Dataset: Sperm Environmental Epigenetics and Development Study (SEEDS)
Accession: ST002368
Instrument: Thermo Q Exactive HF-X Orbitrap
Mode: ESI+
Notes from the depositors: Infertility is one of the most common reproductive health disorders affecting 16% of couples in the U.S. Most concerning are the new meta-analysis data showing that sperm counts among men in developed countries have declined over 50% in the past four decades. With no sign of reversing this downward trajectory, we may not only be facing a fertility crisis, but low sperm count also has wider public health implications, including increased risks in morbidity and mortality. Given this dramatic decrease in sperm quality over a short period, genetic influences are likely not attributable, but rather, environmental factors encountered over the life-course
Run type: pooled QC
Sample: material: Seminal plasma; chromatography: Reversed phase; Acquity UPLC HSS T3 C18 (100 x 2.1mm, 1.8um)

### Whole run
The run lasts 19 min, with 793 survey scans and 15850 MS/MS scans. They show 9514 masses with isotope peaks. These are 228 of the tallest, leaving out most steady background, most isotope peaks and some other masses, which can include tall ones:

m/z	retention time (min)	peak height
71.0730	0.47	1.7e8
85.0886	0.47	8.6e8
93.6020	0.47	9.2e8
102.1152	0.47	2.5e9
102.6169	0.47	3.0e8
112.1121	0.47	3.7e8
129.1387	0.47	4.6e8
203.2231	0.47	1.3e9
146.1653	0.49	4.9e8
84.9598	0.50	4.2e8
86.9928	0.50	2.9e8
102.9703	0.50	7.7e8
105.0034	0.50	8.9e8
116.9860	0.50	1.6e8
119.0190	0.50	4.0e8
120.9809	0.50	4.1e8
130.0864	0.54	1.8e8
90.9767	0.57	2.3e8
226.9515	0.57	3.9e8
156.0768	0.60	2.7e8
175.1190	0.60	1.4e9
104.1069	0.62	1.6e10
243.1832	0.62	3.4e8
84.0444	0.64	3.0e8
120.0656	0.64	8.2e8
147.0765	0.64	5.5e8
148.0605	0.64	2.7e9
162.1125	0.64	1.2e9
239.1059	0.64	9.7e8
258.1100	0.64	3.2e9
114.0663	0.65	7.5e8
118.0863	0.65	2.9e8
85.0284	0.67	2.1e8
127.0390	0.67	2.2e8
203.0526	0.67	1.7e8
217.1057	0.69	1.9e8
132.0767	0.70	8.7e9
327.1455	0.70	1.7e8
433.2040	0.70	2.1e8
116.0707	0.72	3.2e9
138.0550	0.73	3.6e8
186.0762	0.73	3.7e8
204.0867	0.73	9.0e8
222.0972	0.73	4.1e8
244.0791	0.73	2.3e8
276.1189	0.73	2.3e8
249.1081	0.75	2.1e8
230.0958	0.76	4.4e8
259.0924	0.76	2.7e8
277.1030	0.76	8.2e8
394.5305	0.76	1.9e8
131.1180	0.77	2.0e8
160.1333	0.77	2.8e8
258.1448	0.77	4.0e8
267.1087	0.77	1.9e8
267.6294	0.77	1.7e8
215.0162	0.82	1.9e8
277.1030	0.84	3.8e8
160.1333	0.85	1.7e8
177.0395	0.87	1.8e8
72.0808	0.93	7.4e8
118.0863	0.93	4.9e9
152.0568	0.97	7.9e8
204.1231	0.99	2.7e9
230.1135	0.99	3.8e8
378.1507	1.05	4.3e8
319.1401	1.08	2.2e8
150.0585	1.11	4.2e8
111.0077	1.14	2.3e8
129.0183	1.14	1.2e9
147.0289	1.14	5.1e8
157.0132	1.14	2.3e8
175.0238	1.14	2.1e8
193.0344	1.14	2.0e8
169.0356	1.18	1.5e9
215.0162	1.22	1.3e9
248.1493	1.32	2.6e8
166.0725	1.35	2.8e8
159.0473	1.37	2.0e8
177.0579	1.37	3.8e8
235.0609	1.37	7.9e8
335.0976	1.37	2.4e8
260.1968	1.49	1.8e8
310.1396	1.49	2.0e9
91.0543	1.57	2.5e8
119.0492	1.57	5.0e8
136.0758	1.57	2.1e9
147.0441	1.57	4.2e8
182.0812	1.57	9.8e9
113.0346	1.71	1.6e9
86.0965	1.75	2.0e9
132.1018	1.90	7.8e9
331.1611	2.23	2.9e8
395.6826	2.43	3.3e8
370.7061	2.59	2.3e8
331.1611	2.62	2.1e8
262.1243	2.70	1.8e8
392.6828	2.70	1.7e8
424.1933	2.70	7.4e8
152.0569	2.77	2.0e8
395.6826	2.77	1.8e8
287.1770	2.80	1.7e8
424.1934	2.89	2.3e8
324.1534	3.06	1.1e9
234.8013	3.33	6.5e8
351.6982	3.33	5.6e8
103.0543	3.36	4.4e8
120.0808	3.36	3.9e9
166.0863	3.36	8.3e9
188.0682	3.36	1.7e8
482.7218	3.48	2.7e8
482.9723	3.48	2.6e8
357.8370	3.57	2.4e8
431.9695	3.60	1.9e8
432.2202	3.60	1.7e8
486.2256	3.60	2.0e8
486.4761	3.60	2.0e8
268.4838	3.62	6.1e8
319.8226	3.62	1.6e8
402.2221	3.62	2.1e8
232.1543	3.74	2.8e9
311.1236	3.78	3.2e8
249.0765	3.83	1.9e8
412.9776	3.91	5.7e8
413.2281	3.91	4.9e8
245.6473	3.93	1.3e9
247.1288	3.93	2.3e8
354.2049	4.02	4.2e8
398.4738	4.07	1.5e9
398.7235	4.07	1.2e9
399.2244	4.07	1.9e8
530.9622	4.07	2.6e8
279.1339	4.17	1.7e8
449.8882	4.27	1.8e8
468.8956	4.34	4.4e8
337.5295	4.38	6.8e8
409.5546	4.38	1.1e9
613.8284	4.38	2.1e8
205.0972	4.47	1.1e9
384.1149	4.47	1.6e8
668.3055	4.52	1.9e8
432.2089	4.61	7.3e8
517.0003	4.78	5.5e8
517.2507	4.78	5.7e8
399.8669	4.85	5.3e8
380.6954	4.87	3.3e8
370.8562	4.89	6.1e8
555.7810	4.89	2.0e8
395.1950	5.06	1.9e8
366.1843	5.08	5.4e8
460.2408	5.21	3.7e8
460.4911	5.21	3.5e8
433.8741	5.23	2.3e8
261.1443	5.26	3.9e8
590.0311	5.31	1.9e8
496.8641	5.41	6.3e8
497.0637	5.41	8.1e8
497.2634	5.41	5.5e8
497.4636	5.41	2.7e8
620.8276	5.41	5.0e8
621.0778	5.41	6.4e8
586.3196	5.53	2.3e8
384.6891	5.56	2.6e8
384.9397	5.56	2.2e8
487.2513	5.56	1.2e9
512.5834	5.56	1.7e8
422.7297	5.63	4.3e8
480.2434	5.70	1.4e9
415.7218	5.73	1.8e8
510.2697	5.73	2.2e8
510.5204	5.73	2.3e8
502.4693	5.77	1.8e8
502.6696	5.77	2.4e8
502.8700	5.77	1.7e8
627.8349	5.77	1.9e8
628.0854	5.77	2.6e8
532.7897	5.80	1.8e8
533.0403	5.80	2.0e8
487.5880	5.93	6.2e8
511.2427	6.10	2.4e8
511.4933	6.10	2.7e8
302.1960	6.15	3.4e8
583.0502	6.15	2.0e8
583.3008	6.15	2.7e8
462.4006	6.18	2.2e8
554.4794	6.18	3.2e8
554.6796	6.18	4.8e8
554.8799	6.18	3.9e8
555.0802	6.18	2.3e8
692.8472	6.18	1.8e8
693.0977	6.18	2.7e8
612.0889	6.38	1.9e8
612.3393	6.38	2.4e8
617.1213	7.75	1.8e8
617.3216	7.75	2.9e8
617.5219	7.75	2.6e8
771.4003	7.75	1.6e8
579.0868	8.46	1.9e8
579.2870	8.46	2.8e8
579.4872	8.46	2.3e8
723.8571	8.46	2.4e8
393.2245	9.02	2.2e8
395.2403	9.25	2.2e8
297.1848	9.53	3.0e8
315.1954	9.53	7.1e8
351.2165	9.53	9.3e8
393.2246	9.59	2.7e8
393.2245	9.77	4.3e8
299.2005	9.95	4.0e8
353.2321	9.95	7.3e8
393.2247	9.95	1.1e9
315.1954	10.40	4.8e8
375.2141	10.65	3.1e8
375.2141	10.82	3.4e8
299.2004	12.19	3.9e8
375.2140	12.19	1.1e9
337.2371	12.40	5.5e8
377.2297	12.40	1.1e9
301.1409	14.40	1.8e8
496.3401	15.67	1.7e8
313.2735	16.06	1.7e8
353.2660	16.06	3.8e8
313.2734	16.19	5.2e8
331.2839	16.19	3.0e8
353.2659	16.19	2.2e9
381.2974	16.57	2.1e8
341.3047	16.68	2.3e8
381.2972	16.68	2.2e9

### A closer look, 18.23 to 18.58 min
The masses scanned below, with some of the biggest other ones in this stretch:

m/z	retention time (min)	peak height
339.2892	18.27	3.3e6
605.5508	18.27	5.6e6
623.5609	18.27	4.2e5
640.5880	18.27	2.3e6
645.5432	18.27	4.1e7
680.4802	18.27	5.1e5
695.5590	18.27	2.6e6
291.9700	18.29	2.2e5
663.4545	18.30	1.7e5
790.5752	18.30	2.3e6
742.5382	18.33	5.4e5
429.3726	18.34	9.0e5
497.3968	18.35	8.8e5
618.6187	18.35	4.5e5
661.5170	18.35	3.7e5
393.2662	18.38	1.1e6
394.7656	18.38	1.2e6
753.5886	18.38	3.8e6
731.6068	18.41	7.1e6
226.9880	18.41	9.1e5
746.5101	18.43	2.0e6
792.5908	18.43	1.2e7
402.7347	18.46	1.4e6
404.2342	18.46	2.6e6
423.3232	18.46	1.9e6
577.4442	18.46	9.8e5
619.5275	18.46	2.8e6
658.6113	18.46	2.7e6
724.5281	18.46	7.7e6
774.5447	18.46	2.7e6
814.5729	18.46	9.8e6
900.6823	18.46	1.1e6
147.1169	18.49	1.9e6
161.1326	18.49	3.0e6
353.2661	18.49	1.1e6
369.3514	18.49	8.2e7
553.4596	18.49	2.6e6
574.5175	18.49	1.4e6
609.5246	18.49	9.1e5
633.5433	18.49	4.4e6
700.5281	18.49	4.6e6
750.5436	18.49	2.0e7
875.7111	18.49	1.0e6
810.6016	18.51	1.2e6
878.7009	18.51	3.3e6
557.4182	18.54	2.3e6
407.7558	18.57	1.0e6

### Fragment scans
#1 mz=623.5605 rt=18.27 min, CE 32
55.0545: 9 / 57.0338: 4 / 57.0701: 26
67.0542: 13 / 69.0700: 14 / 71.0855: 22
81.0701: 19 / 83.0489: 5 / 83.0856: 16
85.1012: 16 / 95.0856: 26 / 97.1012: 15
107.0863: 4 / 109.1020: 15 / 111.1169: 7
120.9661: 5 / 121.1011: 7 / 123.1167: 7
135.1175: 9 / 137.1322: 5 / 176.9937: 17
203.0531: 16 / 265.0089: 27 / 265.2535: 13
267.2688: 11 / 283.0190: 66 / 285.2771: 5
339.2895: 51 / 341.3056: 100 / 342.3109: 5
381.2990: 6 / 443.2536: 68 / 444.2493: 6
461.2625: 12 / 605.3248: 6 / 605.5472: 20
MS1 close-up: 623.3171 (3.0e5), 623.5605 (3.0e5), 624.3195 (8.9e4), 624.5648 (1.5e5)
Best ion formula, uncertain: C39H75O5+. The spectrum may be mixed.
Peak formulas, by exact mass:
  55.0545 C4H7+
  57.0701 C4H9+
  67.0542 C5H7+
  69.0700 C5H9+
  71.0855 C5H11+
  81.0701 C6H9+
  83.0489 C5H7O+
  83.0856 C6H11+
  85.1012 C6H13+
  95.0856 C7H11+
  97.1012 C7H13+
  107.0863 C8H11+
  109.1020 C8H13+
  111.1169 C8H15+
  121.1011 C9H13+
  123.1167 C9H15+
  135.1175 C10H15+
  137.1322 C10H17+
  265.2535 C18H33O+
  267.2688 C18H35O+
  339.2895 C21H39O3+
  341.3056 C21H41O3+
  381.2990 C23H41O4+

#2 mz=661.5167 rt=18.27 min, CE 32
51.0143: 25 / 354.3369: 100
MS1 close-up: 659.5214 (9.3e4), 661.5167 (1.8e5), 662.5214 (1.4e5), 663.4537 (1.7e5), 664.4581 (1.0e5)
The ion is C39H74KO5+. Another ion of the same compound would help confirm this.

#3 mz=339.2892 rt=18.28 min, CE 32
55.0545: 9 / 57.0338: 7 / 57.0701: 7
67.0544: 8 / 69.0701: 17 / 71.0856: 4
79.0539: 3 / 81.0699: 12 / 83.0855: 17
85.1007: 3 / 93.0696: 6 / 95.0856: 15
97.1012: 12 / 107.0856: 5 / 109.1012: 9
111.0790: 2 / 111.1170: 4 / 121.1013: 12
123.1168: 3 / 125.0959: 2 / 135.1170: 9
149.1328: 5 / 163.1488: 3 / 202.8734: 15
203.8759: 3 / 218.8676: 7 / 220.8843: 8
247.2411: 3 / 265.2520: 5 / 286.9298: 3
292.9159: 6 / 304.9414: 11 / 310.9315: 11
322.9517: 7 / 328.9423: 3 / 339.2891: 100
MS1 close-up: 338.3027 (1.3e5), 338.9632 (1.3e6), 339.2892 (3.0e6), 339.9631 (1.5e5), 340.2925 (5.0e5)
The ion is C21H39O3+. Possibly formed in the source. Estimated probability 1.00.
Peak formulas, by exact mass:
  55.0545 C4H7+
  57.0338 C3H5O+
  57.0701 C4H9+
  67.0544 C5H7+
  69.0701 C5H9+
  71.0856 C5H11+
  79.0539 C6H7+
  81.0699 C6H9+
  83.0855 C6H11+
  85.1007 C6H13+
  93.0696 C7H9+
  95.0856 C7H11+
  97.1012 C7H13+
  107.0856 C8H11+
  109.1012 C8H13+
  111.1170 C8H15+
  121.1013 C9H13+
  123.1168 C9H15+
  125.0959 C8H13O+
  135.1170 C10H15+
  149.1328 C11H17+
  163.1488 C12H19+
  265.2520 C18H33O+ (loss of C3H6O2)
  339.2891 C21H39O3+ precursor

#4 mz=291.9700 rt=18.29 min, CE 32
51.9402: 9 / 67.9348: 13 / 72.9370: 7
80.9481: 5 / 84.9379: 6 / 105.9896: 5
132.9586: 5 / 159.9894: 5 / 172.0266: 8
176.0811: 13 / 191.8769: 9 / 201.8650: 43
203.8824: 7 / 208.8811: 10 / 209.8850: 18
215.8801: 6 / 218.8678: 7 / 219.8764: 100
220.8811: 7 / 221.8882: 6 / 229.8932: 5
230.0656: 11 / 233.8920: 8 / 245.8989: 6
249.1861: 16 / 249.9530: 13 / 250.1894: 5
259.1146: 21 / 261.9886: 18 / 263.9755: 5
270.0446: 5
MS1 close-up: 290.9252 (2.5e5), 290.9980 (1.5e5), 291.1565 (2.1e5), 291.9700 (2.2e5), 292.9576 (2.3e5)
Likely inorganic or metal-containing ion. Estimated probability 0.80.

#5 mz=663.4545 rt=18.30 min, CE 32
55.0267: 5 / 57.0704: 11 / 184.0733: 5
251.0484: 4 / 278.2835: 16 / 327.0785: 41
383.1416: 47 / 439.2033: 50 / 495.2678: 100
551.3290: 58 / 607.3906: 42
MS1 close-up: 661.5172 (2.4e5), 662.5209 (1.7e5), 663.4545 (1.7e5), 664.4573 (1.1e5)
Likely Tris(2,4-di-tert-butylphenyl)phosphate, CC(C)(C)c1ccc(OP(=O)(Oc2ccc(C(C)(C)C)cc2C(C)(C)C)Oc2ccc(C(C)(C)C)cc2C(C)(C)C)c(C(C)(C)C)c1 or a close isomer (C42H63O4P, [M+H]+). Estimated probability 0.79. Class: Organic phosphoric acids and derivatives.
Candidates for C42H63O4P [M+H]+, with the chance of each:
  Tris(2,4-di-tert-butylphenyl)phosphate, CC(C)(C)c1ccc(OP(=O)(Oc2ccc(C(C)(C)C)cc2C(C)(C)C)Oc2ccc(C(C)(C)C)cc2C(C)(C)C)c(C(C)(C)C)c1, p=0.31
  tris(3,5-ditert-butylphenyl) phosphate, CC(C)(C)c1cc(OP(=O)(Oc2cc(C(C)(C)C)cc(C(C)(C)C)c2)Oc2cc(C(C)(C)C)cc(C(C)(C)C)c2)cc(C(C)(C)C)c1, p=0.05
  tris[2-(2,4,4-trimethylpentan-2-yl)phenyl] phosphate, CC(C)(C)CC(C)(C)c1ccccc1OP(=O)(Oc1ccccc1C(C)(C)CC(C)(C)C)Oc1ccccc1C(C)(C)CC(C)(C)C, p=0.05
  not listed, p=0.59
Peak formulas, by exact mass:
  57.0704 C4H9+
  327.0785 C18H16O4P+
  383.1416 C22H24O4P+
  439.2033 C26H32O4P+
  495.2678 C30H40O4P+
  551.3290 C34H48O4P+
  607.3906 C38H56O4P+ (loss of C4H8)

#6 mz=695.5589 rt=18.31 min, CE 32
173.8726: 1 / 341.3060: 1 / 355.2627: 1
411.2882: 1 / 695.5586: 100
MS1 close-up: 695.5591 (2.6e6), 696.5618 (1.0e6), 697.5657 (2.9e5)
C43H76NaO5+; most likely C43H76O5 as [M+Na]+. No structure assigned. Estimated probability 0.90.
Peak formulas, by exact mass:
  341.3060 C21H41O3+
  355.2627 C24H35O2+
  411.2882 C25H40NaO3+
  695.5586 C43H76NaO5+ precursor

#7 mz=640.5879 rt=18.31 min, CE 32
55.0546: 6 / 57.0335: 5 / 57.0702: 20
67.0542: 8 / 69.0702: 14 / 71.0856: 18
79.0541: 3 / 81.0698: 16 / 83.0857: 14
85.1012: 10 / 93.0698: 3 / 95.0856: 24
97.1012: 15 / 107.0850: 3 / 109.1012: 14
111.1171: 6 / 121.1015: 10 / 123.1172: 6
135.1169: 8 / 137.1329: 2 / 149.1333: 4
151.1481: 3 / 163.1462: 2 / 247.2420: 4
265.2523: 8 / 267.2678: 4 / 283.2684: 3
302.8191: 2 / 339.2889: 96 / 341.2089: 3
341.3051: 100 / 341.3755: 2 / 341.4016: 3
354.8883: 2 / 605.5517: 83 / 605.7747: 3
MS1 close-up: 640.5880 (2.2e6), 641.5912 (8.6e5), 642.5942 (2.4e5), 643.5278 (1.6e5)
Comes out with scan 1, and the two masses fit one molecule, C39H74O5, as [M+H]+ there and [M+NH4]+ here. [M+NH4]+ of DG 18:0_18:1, C39H74O5 (rule-based lipid annotation). Double-bond positions are not determined.
Peak formulas, by exact mass:
  55.0546 C4H7+
  57.0335 C3H5O+
  57.0702 C4H9+
  67.0542 C5H7+
  69.0702 C5H9+
  71.0856 C5H11+
  81.0698 C6H9+
  83.0857 C6H11+
  85.1012 C6H13+
  95.0856 C7H11+
  97.1012 C7H13+
  109.1012 C8H13+
  111.1171 C8H15+
  121.1015 C9H13+
  123.1172 C9H15+
  135.1169 C10H15+
  265.2523 C18H33O+
  339.2889 C21H39O3+
  341.3051 C21H41O3+
  605.5517 C39H73O4+ (loss of H2O + NH3)

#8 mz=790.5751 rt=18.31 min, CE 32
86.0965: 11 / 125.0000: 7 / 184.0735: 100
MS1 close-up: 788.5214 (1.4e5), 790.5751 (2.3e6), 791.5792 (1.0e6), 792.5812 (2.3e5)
[M+H]+ of PC O-38:7, C46H80NO7P (rule-based lipid annotation). Sum composition; the individual chains are not resolved.
Peak formulas, by exact mass:
  86.0965 C5H12N+
  125.0000 C2H6O4P+
  184.0735 C5H15NO4P+

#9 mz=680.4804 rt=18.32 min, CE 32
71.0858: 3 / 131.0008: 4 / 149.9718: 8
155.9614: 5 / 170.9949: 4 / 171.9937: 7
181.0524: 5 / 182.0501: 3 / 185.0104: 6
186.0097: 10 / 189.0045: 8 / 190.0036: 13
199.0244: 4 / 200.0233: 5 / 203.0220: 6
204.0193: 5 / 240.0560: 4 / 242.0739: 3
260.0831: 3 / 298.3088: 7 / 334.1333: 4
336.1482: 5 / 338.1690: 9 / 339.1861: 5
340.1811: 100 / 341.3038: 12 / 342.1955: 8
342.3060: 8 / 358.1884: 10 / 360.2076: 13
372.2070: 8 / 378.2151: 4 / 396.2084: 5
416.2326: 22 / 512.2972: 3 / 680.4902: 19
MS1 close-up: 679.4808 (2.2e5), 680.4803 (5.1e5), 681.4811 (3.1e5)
The ion is C42H67NO4P+. Another ion of the same compound would help confirm this. Estimated probability 0.91.
Peak formulas, by exact mass:
  340.1811 C18H29O4P+•

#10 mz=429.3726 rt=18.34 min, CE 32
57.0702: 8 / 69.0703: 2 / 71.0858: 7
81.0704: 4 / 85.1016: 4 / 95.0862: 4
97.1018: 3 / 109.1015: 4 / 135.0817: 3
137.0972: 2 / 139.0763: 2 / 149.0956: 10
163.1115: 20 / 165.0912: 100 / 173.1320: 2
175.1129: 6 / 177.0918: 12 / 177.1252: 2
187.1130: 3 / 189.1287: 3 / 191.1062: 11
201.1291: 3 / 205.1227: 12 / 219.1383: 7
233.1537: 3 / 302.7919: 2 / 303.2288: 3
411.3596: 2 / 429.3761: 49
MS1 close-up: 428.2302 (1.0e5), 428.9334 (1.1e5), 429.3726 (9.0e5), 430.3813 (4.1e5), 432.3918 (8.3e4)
The ion is C29H49O2+. Estimated probability 0.98.
Candidates for C29H48O2 [M+H]+, with the chance of each:
  Cc1c(C)c2c(c(C)c1O)CCC(C)(C=CCC(C)CCCC(C)CCCC(C)C)O2, p=0.26
  not listed, p=0.74
Peak formulas, by exact mass:
  57.0702 C4H9+
  71.0858 C5H11+
  95.0862 C7H11+
  149.0956 C10H13O+
  163.1115 C11H15O+
  165.0912 C10H13O2+
  177.0918 C11H13O2+
  191.1062 C12H15O2+
  205.1227 C13H17O2+
  219.1383 C14H19O2+
  429.3761 C29H49O2+ precursor

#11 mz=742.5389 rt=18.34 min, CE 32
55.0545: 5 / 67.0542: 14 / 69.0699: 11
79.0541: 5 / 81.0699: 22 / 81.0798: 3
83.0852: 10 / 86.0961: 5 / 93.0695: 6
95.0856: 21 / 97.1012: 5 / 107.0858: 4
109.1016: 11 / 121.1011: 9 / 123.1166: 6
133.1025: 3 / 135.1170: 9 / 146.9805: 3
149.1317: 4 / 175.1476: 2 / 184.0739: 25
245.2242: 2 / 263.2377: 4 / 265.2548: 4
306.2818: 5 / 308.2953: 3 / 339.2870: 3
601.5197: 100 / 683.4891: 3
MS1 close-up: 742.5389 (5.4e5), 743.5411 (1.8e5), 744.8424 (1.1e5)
The ion is C41H77NO8P+. Estimated probability 1.00.
Peak formulas, by exact mass:
  55.0545 C4H7+
  67.0542 C5H7+
  69.0699 C5H9+
  79.0541 C6H7+
  81.0699 C6H9+
  83.0852 C6H11+
  86.0961 C5H12N+
  93.0695 C7H9+
  95.0856 C7H11+
  97.1012 C7H13+
  107.0858 C8H11+
  109.1016 C8H13+
  121.1011 C9H13+
  123.1166 C9H15+
  135.1170 C10H15+
  184.0739 C5H15NO4P+
  263.2377 C18H31O+
  601.5197 C39H69O4+

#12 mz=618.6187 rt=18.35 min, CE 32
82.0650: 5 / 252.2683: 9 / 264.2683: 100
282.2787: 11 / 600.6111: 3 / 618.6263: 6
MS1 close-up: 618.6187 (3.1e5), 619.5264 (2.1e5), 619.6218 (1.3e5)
[M+H-H2O]+ of Cer 18:1;O2/23:0, C41H81NO3 (rule-based lipid annotation).
Peak formulas, by exact mass:
  82.0650 C5H8N+
  252.2683 C17H34N+
  264.2683 C18H34N+
  282.2787 C18H36NO+
  618.6263 C41H80NO2+ precursor

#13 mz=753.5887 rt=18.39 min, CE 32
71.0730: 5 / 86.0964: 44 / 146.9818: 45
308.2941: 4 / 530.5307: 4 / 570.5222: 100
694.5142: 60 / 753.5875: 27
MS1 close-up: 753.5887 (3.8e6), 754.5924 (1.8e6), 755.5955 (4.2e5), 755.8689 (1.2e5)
Lipid SM 36:1;O2 (C41H83N2O6P, [M+Na]+); chains and positions are not fixed. Estimated probability 0.98.
Peak formulas, by exact mass:
  86.0964 C5H12N+
  146.9818 C2H5NaO4P+
  530.5307 C36H68NO+
  570.5222 C36H69NNaO2+
  694.5142 C38H74NNaO6P+ (loss of C3H9N)
  753.5875 C41H83N2NaO6P+ precursor

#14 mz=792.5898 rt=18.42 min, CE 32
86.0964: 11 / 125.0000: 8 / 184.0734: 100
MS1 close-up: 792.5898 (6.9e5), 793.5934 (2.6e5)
Lipid: PC O-38:6 (C46H82NO7P, [M+H]+). Sum composition; the individual chains are not resolved.
Peak formulas, by exact mass:
  86.0964 C5H12N+
  125.0000 C2H6O4P+
  184.0734 C5H15NO4P+

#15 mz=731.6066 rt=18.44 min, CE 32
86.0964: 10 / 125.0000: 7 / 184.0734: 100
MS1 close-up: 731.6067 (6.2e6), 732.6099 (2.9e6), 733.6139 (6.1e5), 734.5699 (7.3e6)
Elutes with scan 13, and together they fit one molecule, C41H83N2O6P, as [M+Na]+ there and [M+H]+ here. Lipid: SM 36:1;O2 (C41H83N2O6P, [M+H]+). Sum composition; the individual chains are not resolved.
Peak formulas, by exact mass:
  86.0964 C5H12N+
  125.0000 C2H6O4P+
  184.0734 C5H15NO4P+

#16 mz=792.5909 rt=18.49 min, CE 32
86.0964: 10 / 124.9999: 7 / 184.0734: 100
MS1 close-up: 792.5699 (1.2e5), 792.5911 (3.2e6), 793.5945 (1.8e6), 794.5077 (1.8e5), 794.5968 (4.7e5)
[M+H]+ of PC O-38:6, C46H82NO7P (rule-based lipid annotation).
Peak formulas, by exact mass:
  86.0964 C5H12N+
  124.9999 C2H6O4P+
  184.0734 C5H15NO4P+

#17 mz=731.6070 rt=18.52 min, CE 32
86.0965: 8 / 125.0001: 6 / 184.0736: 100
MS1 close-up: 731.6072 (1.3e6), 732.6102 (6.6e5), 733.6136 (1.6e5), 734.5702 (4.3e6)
Elutes with scan 13, and together they fit one molecule, C41H83N2O6P, as [M+Na]+ there and [M+H]+ here. SM 36:1;O2, C41H83N2O6P, [M+H]+; sphingomyelin by its class-specific fragments.
Peak formulas, by exact mass:
  86.0965 C5H12N+
  125.0001 C2H6O4P+
  184.0736 C5H15NO4P+

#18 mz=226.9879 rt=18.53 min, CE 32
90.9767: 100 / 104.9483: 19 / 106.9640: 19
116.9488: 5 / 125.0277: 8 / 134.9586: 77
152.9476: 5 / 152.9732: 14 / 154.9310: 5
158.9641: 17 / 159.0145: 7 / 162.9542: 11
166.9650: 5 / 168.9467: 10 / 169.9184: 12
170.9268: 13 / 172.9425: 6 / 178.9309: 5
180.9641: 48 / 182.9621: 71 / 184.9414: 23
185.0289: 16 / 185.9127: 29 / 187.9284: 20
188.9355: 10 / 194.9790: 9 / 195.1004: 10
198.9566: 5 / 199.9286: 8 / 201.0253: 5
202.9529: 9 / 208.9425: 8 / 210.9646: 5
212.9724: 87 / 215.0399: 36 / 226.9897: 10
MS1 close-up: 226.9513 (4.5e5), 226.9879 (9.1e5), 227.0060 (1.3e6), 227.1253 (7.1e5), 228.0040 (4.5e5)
Likely inorganic or metal-containing ion. Estimated probability 0.80. The spectrum may be mixed.

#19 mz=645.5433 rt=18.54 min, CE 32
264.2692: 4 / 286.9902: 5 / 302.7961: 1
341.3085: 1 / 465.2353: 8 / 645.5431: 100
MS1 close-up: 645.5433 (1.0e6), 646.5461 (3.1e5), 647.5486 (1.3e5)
This mass peaks at the same time as that of scan 7, and the two masses fit one molecule, C39H74O5, as [M+NH4]+ there and [M+Na]+ here. That would make the ion C39H74NaO5+.

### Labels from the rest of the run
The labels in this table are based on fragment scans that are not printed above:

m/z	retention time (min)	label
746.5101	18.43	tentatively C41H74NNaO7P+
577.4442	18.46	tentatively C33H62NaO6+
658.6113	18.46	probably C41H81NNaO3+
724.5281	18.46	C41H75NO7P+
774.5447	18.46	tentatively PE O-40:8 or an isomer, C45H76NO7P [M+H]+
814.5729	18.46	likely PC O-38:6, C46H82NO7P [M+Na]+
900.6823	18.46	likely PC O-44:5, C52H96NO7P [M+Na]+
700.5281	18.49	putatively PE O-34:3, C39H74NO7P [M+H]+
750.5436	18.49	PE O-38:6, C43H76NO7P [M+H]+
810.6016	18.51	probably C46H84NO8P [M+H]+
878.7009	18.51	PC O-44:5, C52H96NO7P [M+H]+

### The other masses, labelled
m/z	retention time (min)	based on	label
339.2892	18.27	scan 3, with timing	C21H39O3+, probably an in-source fragment of the molecule that gives 640.5880 (DG 18:0_18:1)
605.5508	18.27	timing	probably [M+H-H2O]+ of the molecule that gives 640.5880 (DG 18:0_18:1)
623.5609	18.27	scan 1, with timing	probably [M+H]+ of the molecule that gives 640.5880 (DG 18:0_18:1)
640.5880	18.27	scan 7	DG 18:0_18:1, C39H74O5 [M+NH4]+
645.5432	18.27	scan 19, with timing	probably [M+Na]+ of the molecule that gives 640.5880 (DG 18:0_18:1)
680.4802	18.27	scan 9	probably C42H67NO4P+
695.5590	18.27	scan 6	probably C43H76O5 [M+Na]+
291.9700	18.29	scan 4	probably an inorganic or metal-containing ion
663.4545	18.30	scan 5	likely Tris(2,4-di-tert-butylphenyl)phosphate or an isomer, C42H63O4P [M+H]+, usually a lab contaminant
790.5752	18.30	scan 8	PC O-38:7, C46H80NO7P [M+H]+
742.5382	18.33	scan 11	C41H77NO8P+
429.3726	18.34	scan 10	C29H49O2+
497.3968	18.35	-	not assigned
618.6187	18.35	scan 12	Cer 18:1;O2/23:0, C41H81NO3 [M+H-H2O]+
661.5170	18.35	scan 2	probably C39H74KO5+
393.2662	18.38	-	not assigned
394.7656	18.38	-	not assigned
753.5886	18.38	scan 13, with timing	probably [M+Na]+ of the molecule that gives 731.6068 (SM 36:1;O2)
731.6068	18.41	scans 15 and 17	SM 36:1;O2, C41H83N2O6P [M+H]+
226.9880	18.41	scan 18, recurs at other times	probably an inorganic or metal-containing ion (perhaps background, or a peak's tail)
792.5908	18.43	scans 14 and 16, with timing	probably [M+H]+ of the molecule that gives 814.5729 (likely PC O-38:6)
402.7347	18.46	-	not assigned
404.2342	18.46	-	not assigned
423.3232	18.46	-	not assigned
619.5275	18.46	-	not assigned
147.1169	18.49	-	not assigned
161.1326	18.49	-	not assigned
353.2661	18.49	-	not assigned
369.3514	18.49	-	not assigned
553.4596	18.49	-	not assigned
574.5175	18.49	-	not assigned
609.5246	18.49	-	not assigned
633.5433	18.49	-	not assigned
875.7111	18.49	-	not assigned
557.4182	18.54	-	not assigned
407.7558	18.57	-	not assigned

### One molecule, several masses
- At 18.27 min, 5 masses probably come from one molecule, DG 18:0_18:1 (C39H74O5): 640.5880 [M+NH4]+, 623.5609 [M+H]+, 645.5432 [M+Na]+, 605.5508 [M+H-H2O]+ and 339.2892 fragment.
- At 18.41 min, 2 masses probably come from one molecule, SM 36:1;O2 (C41H83N2O6P): 731.6068 [M+H]+ and 753.5886 [M+Na]+.
- At 18.46 min, 2 masses probably come from one molecule, likely PC O-38:6 (C46H82NO7P): 814.5729 [M+Na]+ and 792.5908 [M+H]+.